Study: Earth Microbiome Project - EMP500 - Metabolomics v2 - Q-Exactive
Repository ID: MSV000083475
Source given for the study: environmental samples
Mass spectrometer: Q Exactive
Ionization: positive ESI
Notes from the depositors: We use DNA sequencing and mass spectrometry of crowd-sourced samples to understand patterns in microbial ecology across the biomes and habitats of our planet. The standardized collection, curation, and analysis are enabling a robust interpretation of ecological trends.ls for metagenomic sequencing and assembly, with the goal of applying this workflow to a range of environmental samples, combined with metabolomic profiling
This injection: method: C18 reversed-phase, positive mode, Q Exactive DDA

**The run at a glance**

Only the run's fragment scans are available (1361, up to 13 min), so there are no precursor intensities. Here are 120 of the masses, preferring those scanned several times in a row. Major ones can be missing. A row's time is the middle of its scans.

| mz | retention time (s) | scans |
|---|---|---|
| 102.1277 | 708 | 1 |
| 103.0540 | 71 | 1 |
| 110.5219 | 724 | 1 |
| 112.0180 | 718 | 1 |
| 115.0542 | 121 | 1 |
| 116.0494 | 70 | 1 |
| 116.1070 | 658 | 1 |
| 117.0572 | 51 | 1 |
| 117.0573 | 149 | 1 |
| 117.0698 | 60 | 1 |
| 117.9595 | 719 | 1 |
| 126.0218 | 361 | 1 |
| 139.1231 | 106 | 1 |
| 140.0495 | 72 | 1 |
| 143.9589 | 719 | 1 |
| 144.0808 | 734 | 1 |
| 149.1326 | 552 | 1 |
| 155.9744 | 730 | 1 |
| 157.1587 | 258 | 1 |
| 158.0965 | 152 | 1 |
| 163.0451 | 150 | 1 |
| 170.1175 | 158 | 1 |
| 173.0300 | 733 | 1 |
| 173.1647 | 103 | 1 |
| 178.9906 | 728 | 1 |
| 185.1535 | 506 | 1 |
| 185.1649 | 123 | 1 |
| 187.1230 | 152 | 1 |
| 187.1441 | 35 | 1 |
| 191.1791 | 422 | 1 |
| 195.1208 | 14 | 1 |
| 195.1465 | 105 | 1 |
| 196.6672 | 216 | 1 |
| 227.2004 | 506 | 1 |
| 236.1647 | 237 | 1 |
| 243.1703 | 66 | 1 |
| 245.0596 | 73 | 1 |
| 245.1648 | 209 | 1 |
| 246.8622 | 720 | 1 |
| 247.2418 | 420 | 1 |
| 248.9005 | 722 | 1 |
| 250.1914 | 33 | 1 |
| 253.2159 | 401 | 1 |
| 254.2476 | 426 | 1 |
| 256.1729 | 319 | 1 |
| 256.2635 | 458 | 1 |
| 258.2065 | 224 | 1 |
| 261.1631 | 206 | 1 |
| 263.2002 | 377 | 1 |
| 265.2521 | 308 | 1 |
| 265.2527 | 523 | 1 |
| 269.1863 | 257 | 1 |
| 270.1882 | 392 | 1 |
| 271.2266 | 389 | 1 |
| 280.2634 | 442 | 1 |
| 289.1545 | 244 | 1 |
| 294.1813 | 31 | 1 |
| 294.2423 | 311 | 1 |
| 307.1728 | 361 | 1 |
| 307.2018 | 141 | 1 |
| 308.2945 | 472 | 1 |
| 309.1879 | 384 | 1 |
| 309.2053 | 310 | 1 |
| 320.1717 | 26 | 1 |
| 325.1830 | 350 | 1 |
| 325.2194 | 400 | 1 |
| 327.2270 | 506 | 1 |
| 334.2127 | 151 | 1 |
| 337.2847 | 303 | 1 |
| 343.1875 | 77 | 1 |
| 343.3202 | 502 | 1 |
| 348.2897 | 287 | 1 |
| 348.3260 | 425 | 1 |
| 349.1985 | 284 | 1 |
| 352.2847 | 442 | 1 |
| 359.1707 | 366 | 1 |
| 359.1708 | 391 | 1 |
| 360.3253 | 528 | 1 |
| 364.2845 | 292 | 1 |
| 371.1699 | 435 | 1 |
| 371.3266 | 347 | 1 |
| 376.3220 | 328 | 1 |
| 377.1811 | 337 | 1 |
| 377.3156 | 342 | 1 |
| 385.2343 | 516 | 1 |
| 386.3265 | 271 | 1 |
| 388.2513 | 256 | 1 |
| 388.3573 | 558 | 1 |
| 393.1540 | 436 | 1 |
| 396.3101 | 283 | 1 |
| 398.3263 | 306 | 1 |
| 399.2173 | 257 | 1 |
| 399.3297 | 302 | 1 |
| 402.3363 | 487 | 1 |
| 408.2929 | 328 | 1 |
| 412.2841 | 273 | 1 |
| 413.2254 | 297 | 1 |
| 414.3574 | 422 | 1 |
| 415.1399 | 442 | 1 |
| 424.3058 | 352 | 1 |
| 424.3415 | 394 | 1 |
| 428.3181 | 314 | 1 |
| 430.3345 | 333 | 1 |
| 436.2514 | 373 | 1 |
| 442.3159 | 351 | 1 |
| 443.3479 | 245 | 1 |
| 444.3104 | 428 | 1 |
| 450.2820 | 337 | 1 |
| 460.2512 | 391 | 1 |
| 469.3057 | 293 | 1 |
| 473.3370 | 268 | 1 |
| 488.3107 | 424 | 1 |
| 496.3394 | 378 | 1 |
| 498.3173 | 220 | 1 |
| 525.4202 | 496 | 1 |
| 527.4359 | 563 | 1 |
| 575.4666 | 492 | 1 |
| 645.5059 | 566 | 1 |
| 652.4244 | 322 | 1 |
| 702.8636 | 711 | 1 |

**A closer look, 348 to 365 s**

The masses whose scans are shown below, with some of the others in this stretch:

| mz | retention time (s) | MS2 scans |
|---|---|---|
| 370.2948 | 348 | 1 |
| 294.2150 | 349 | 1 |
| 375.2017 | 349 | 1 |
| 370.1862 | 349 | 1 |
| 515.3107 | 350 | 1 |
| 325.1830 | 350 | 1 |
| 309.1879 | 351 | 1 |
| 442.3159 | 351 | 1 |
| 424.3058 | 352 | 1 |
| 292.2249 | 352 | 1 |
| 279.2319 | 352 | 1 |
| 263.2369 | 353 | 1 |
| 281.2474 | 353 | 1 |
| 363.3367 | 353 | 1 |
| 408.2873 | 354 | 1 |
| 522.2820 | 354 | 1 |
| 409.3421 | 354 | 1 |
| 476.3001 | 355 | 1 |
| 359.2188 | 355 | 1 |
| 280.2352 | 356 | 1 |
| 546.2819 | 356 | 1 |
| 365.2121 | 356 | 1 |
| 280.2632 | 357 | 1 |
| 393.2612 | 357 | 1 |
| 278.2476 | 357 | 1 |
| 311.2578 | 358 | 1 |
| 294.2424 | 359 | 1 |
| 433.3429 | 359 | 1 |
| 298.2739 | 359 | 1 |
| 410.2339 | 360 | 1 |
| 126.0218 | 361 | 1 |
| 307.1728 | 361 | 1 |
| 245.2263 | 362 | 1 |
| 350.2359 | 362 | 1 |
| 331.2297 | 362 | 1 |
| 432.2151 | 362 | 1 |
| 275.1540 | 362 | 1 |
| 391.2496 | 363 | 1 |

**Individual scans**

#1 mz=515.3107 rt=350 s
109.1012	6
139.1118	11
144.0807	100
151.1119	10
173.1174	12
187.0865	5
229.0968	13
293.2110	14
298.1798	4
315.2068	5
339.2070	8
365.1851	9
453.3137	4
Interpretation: Ion formula probably C29H43N2O6+.
Annotated peaks:
339.2070 C21H27N2O2+
315.2068 C19H27N2O2+
298.1798 C19H24NO2+
293.2110 C18H29O3+
229.0968 C13H13N2O2+
187.0865 C11H11N2O+
173.1174 C9H17O3+
151.1119 C10H15O+
144.0807 C10H10N+
139.1118 C9H15O+
109.1012 C8H13+

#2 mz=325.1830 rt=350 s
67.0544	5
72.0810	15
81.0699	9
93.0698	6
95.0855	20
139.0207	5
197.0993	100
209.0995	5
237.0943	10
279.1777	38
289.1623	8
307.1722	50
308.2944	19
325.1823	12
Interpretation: Ion formula probably C18H29O3S+.
Annotated peaks:
325.1823 precursor
307.1722 C18H27O2S+ loss of H2O
289.1623 C18H25OS+ loss of 2 H2O
279.1777 C17H27OS+ loss of CH2O2
237.0943 C13H17O2S+ loss of C5H12O
209.0995 C12H17OS+
197.0993 C11H17OS+
139.0207 C7H7OS+
95.0855 C7H11+
93.0698 C7H9+
81.0699 C6H9+
67.0544 C5H7+

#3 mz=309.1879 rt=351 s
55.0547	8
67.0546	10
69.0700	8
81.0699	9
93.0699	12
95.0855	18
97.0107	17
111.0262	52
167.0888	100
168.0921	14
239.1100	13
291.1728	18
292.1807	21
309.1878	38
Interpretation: Ion formula probably C18H29O2S+.
Annotated peaks:
309.1878 precursor
239.1100 C13H19O2S+ loss of C5H10
167.0888 C10H15S+
111.0262 C6H7S+
97.0107 C5H5S+
95.0855 C7H11+
93.0699 C7H9+
81.0699 C6H9+
69.0700 C5H9+
67.0546 C5H7+
55.0547 C4H7+

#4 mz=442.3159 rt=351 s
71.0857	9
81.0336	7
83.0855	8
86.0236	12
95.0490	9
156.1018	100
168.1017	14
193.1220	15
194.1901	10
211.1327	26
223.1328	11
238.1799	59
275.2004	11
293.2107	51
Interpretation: The ion is C24H44NO6+. Another ion of the same compound would help confirm this.
Annotated peaks:
293.2107 C18H29O3+
238.1799 C14H24NO2+
223.1328 C13H19O3+
211.1327 C12H19O3+
194.1901 C13H24N+
193.1220 C12H17O2+
168.1017 C9H14NO2+
156.1018 C8H14NO2+
95.0490 C6H7O+
86.0236 C3H4NO2+
83.0855 C6H11+
81.0336 C5H5O+
71.0857 C5H11+

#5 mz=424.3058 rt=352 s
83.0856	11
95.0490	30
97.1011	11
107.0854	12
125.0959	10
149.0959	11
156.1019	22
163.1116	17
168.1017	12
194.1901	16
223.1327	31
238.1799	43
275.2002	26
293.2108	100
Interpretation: The ion is C24H42NO5+.
Annotated peaks:
293.2108 C18H29O3+
275.2002 C18H27O2+
238.1799 C14H24NO2+
223.1327 C13H19O3+
194.1901 C13H24N+
168.1017 C9H14NO2+
163.1116 C11H15O+
156.1019 C8H14NO2+
149.0959 C10H13O+
125.0959 C8H13O+
107.0854 C8H11+
97.1011 C7H13+
95.0490 C6H7O+
83.0856 C6H11+

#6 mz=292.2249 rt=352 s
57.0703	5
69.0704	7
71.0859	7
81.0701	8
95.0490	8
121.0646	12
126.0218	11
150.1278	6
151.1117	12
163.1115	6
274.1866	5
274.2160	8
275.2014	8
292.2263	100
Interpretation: By mass alone: 163.1115 C11H15O+, 81.0701 C6H9+, 71.0859 C5H11+, 69.0704 C5H9+, 57.0703 C4H9+.

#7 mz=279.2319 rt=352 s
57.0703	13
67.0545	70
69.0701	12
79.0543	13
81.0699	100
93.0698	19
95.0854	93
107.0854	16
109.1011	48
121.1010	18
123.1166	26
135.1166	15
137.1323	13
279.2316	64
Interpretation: The ion is C18H31O2+. Class: Fatty Acyls.
Annotated peaks:
279.2316 precursor
137.1323 C10H17+
135.1166 C10H15+
123.1166 C9H15+
121.1010 C9H13+
109.1011 C8H13+
107.0854 C8H11+
95.0854 C7H11+
93.0698 C7H9+
81.0699 C6H9+
79.0543 C6H7+
69.0701 C5H9+
67.0545 C5H7+
57.0703 C4H9+

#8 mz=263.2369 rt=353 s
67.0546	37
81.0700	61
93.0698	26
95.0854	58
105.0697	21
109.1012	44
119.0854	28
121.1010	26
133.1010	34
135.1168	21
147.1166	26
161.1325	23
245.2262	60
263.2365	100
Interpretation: The ion is C18H31O+. Class: Fatty Acyls.
Annotated peaks:
263.2365 precursor
245.2262 C18H29+ loss of H2O
161.1325 C12H17+
147.1166 C11H15+
135.1168 C10H15+
133.1010 C10H13+
121.1010 C9H13+
119.0854 C9H11+
109.1012 C8H13+
105.0697 C8H9+
95.0854 C7H11+
93.0698 C7H9+
81.0700 C6H9+
67.0546 C5H7+

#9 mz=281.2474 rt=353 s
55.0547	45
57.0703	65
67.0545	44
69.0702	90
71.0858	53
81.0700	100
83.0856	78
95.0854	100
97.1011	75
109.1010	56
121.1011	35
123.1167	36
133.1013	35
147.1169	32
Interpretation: The ion is C18H33O2+. Class: Fatty Acyls.
Annotated peaks:
147.1169 C11H15+
133.1013 C10H13+
123.1167 C9H15+
121.1011 C9H13+
109.1010 C8H13+
97.1011 C7H13+
95.0854 C7H11+
83.0856 C6H11+
81.0700 C6H9+
71.0858 C5H11+
69.0702 C5H9+
67.0545 C5H7+
57.0703 C4H9+
55.0547 C4H7+

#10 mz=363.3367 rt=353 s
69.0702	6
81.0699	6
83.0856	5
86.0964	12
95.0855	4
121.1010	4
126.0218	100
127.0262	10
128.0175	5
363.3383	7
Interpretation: By mass alone: 86.0964 C5H12N+, 83.0856 C6H11+, 81.0699 C6H9+, 69.0702 C5H9+.

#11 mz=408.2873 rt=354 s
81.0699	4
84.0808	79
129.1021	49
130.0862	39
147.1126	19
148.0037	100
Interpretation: Ion formula probably C20H43NO5P+. A better scan would help confirm this.

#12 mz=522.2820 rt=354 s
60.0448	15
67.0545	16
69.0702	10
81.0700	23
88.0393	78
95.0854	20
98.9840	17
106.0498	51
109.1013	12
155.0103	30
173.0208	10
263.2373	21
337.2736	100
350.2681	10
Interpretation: A weak lead: LPS 18:2, C24H44NO9P, [M+H]+.
Annotated peaks:
350.2681 C21H36NO3+
337.2736 C21H37O3+
263.2373 C18H31O+
173.0208 C3H10O6P+
155.0103 C3H8O5P+
109.1013 C8H13+
106.0498 C3H8NO3+
98.9840 H4O4P+
95.0854 C7H11+
88.0393 C3H6NO2+
81.0700 C6H9+
69.0702 C5H9+
67.0545 C5H7+
60.0448 C2H6NO+

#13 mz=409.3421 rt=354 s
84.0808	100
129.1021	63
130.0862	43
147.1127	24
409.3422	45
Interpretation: C24H44N2O3, seen as [M+H]+: FA 18:2 amide of lysine. Double-bond position and branching are not determined. Class: N-acyl amide.
Annotated peaks:
409.3422 precursor
147.1127 C6H15N2O2+
130.0862 C6H12NO2+
129.1021 C6H13N2O+
84.0808 C5H10N+

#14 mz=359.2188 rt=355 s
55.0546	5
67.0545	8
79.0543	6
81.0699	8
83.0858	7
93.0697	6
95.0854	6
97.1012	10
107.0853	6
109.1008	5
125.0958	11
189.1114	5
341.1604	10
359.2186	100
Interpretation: Ion formula probably C20H32NaO4+.
Annotated peaks:
359.2186 precursor
189.1114 C9H17O4+
125.0958 C8H13O+
109.1008 C8H13+
107.0853 C8H11+
97.1012 C7H13+
95.0854 C7H11+
93.0697 C7H9+
83.0858 C6H11+
81.0699 C6H9+
79.0543 C6H7+
67.0545 C5H7+
55.0546 C4H7+
Structure candidates for C20H32O4 [M+Na]+, most likely first:
Prostaglandin A1, CCCCCC(O)C=CC1C=CC(=O)C1CCCCCCC(=O)O: 0.28
none of these: 0.72

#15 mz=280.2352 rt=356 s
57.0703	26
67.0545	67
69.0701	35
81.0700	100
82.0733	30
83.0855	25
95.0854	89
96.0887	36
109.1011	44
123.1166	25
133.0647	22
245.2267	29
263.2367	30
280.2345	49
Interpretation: The ion is C18H31O2+. Class: Fatty Acyls. What was isolated is the M+1 isotope of that ion.

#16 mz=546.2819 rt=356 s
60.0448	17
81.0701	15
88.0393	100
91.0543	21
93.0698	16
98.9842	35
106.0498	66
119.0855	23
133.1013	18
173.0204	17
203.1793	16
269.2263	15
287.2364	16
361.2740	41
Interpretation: A weak lead: LPS 20:4, C26H44NO9P, [M+H]+.
Annotated peaks:
361.2740 C23H37O3+
287.2364 C20H31O+
269.2263 C20H29+
203.1793 C15H23+
173.0204 C3H10O6P+
133.1013 C10H13+
119.0855 C9H11+
106.0498 C3H8NO3+
98.9842 H4O4P+
93.0698 C7H9+
91.0543 C7H7+
88.0393 C3H6NO2+
81.0701 C6H9+
60.0448 C2H6NO+

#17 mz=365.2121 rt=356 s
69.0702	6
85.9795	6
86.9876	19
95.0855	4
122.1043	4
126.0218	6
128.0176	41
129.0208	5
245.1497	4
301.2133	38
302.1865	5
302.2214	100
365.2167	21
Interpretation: Ion formula probably C19H34NaO3S+. Another ion of the same compound would help confirm this.
Annotated peaks:
301.2133 C18H30NaO2+ loss of CH4OS
95.0855 C7H11+
86.9876 CH4NaOS+
69.0702 C5H9+

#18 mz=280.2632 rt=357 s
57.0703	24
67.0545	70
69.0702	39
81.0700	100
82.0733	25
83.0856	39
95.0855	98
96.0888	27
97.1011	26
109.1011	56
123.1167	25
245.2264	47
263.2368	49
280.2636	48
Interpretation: The ion is C18H34NO+. Class: Fatty Acyls.
Annotated peaks:
280.2636 precursor
263.2368 C18H31O+ loss of NH3
245.2264 C18H29+ loss of H2O + NH3
123.1167 C9H15+
109.1011 C8H13+
97.1011 C7H13+
95.0855 C7H11+
83.0856 C6H11+
81.0700 C6H9+
69.0702 C5H9+
67.0545 C5H7+
57.0703 C4H9+

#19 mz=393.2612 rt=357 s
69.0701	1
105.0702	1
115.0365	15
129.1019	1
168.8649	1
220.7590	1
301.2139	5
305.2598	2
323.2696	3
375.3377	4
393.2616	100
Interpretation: Ion formula probably C21H38NaO5+.
Annotated peaks:
393.2616 precursor
301.2139 C18H30NaO2+ loss of C3H8O3
115.0365 C3H8NaO3+
105.0702 C8H9+
69.0701 C5H9+
Structure candidates for C21H38O5 [M+Na]+, most likely first:
COC(O)COC1CCC(C(C)(C)C2CCC(C3COCO3)CC2)CC1: 0.11
CC(C)(C1CCC(OCC(O)CO)CC1)C1CCC(OCC2CO2)CC1: 0.04
none of these: 0.85

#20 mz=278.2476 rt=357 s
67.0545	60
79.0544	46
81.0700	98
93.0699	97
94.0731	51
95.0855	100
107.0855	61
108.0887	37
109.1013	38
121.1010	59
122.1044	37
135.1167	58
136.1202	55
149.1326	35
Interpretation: The ion is C18H32NO+.
Annotated peaks:
149.1326 C11H17+
135.1167 C10H15+
121.1010 C9H13+
109.1013 C8H13+
107.0855 C8H11+
95.0855 C7H11+
93.0699 C7H9+
81.0700 C6H9+
79.0544 C6H7+
67.0545 C5H7+

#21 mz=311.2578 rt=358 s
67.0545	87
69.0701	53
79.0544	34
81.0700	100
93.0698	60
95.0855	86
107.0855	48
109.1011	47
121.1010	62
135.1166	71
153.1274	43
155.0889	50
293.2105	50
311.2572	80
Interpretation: The ion is C19H35O3+.
Annotated peaks:
311.2572 precursor
153.1274 C10H17O+
135.1166 C10H15+
121.1010 C9H13+
109.1011 C8H13+
107.0855 C8H11+
95.0855 C7H11+
93.0698 C7H9+
81.0700 C6H9+
79.0544 C6H7+
69.0701 C5H9+
67.0545 C5H7+

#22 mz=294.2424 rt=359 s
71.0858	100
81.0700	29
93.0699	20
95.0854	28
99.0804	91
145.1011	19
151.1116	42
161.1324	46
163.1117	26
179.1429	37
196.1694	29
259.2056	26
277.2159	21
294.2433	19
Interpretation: The ion is C18H32NO2+.
Annotated peaks:
294.2433 precursor
277.2159 C18H29O2+ loss of NH3
259.2056 C18H27O+ loss of H2O + NH3
196.1694 C12H22NO+ loss of C6H10O
179.1429 C12H19O+
163.1117 C11H15O+
161.1324 C12H17+
151.1116 C10H15O+
145.1011 C11H13+
99.0804 C6H11O+
95.0854 C7H11+
93.0699 C7H9+
81.0700 C6H9+
71.0858 C5H11+

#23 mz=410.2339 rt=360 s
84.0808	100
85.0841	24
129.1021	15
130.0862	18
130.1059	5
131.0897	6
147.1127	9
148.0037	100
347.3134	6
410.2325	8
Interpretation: Ion formula probably C20H37NNaO4S+.
Annotated peaks:
410.2325 precursor
130.0862 C6H12NO2+
84.0808 C5H10N+

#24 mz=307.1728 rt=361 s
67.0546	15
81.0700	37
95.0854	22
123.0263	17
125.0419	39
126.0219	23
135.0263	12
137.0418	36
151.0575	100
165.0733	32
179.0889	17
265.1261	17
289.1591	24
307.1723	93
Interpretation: Ion formula probably C18H27O2S+.
Annotated peaks:
307.1723 precursor
265.1261 C15H21O2S+ loss of C3H6
179.0889 C11H15S+
165.0733 C10H13S+
151.0575 C9H11S+
137.0418 C8H9S+
135.0263 C8H7S+
125.0419 C7H9S+
123.0263 C7H7S+
95.0854 C7H11+
81.0700 C6H9+
67.0546 C5H7+

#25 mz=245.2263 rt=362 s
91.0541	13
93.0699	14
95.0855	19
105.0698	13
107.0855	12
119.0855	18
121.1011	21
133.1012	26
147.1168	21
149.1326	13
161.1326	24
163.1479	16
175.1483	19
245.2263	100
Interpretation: The ion is C18H29+.
Annotated peaks:
245.2263 precursor
175.1483 C13H19+ loss of C5H10
163.1479 C12H19+ loss of C6H10
161.1326 C12H17+ loss of C6H12
149.1326 C11H17+ loss of C7H12
147.1168 C11H15+ loss of C7H14
133.1012 C10H13+
121.1011 C9H13+
119.0855 C9H11+
107.0855 C8H11+
105.0698 C8H9+
95.0855 C7H11+
93.0699 C7H9+
91.0541 C7H7+

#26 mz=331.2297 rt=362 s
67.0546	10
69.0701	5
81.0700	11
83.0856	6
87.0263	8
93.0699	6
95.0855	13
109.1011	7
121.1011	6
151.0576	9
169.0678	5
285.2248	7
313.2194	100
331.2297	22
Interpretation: Formula candidates: C18H35O3S+, score 0.75. Under C18H35O3S+: peaks explained: 313.2194 C18H33O2S+, 285.2248 C17H33OS+, 169.0678 C9H13OS+, 151.0576 C9H11S+, 121.1011 C9H13+, 109.1011 C8H13+, 95.0855 C7H11+, 93.0699 C7H9+, 87.0263 C4H7S+, 83.0856 C6H11+, 81.0700 C6H9+, 69.0701 C5H9+, 67.0546 C5H7+. Neutral losses: H2O to 313.2194.

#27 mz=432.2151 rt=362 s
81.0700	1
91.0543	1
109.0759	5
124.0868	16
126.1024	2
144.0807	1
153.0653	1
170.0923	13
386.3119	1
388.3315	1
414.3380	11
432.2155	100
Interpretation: By mass alone: 170.0923 C7H12N3O2+, 153.0653 C7H9N2O2+, 126.1024 C6H12N3+, 124.0868 C6H10N3+, 109.0759 C6H9N2+, 91.0543 C7H7+, 81.0700 C6H9+.

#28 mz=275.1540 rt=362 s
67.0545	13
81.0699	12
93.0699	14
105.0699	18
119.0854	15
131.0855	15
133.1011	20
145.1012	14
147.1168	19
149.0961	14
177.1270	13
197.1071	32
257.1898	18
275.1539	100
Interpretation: Formula candidates: C19H19N2+, score 0.50. Top candidate: [M+H]+ of C19H18N2. Under C19H19N2+: fragments: 197.1071 C13H13N2+, 147.1168 C11H15+, 145.1012 C11H13+, 133.1011 C10H13+, 131.0855 C10H11+, 119.0854 C9H11+, 105.0699 C8H9+, 93.0699 C7H9+, 81.0699 C6H9+, 67.0545 C5H7+. Neutral losses: C6H6 to 197.1071.

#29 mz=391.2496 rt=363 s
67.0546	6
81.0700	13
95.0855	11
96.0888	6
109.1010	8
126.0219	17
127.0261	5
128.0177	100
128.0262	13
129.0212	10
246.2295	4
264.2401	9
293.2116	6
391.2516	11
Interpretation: By mass alone: 109.1010 C8H13+, 95.0855 C7H11+, 81.0700 C6H9+, 67.0546 C5H7+.

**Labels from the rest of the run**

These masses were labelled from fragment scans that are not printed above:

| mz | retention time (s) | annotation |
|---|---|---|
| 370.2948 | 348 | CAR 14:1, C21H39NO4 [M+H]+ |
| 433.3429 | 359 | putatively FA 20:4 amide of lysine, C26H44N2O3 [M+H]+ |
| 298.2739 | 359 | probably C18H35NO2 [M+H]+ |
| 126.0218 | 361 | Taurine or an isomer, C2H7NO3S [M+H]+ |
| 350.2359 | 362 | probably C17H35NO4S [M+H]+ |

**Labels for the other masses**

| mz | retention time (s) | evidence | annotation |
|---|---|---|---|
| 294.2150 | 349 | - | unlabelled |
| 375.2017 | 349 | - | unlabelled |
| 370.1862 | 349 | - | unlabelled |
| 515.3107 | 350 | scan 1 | tentatively C29H43N2O6+ |
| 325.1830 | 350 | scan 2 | tentatively C18H29O3S+ |
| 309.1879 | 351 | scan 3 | tentatively C18H29O2S+ |
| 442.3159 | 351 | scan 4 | probably C24H44NO6+ |
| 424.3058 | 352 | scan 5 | C24H42NO5+ |
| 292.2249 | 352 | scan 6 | unlabelled |
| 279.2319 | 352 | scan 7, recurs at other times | C18H31O2+ (perhaps background, or a peak's tail) |
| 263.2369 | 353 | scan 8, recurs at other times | C18H31O+ (perhaps background, or a peak's tail) |
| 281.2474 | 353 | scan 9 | C18H33O2+ |
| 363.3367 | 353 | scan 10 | unlabelled |
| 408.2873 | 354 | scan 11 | tentatively C20H43NO5P+ |
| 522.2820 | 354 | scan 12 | tentatively LPS 18:2, C24H44NO9P [M+H]+ |
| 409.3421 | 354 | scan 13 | putatively FA 18:2 amide of lysine, C24H44N2O3 [M+H]+ |
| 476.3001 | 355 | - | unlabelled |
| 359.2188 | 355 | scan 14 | tentatively C20H32NaO4+ |
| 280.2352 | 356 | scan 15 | perhaps an isotope peak of C18H31O2+ |
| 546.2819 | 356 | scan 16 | tentatively LPS 20:4, C26H44NO9P [M+H]+ |
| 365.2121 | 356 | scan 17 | tentatively C19H34NaO3S+ |
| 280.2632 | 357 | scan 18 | C18H34NO+ |
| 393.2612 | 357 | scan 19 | tentatively C21H38NaO5+ |
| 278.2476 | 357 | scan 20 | C18H32NO+ |
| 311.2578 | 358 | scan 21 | C19H35O3+ |
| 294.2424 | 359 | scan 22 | C18H32NO2+ |
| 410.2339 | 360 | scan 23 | tentatively C20H37NNaO4S+ |
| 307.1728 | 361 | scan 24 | tentatively C18H27O2S+ |
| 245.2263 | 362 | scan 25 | C18H29+ |
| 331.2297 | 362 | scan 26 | unlabelled |
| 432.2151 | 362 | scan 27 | unlabelled |
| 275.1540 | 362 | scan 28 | unlabelled |
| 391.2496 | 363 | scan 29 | unlabelled |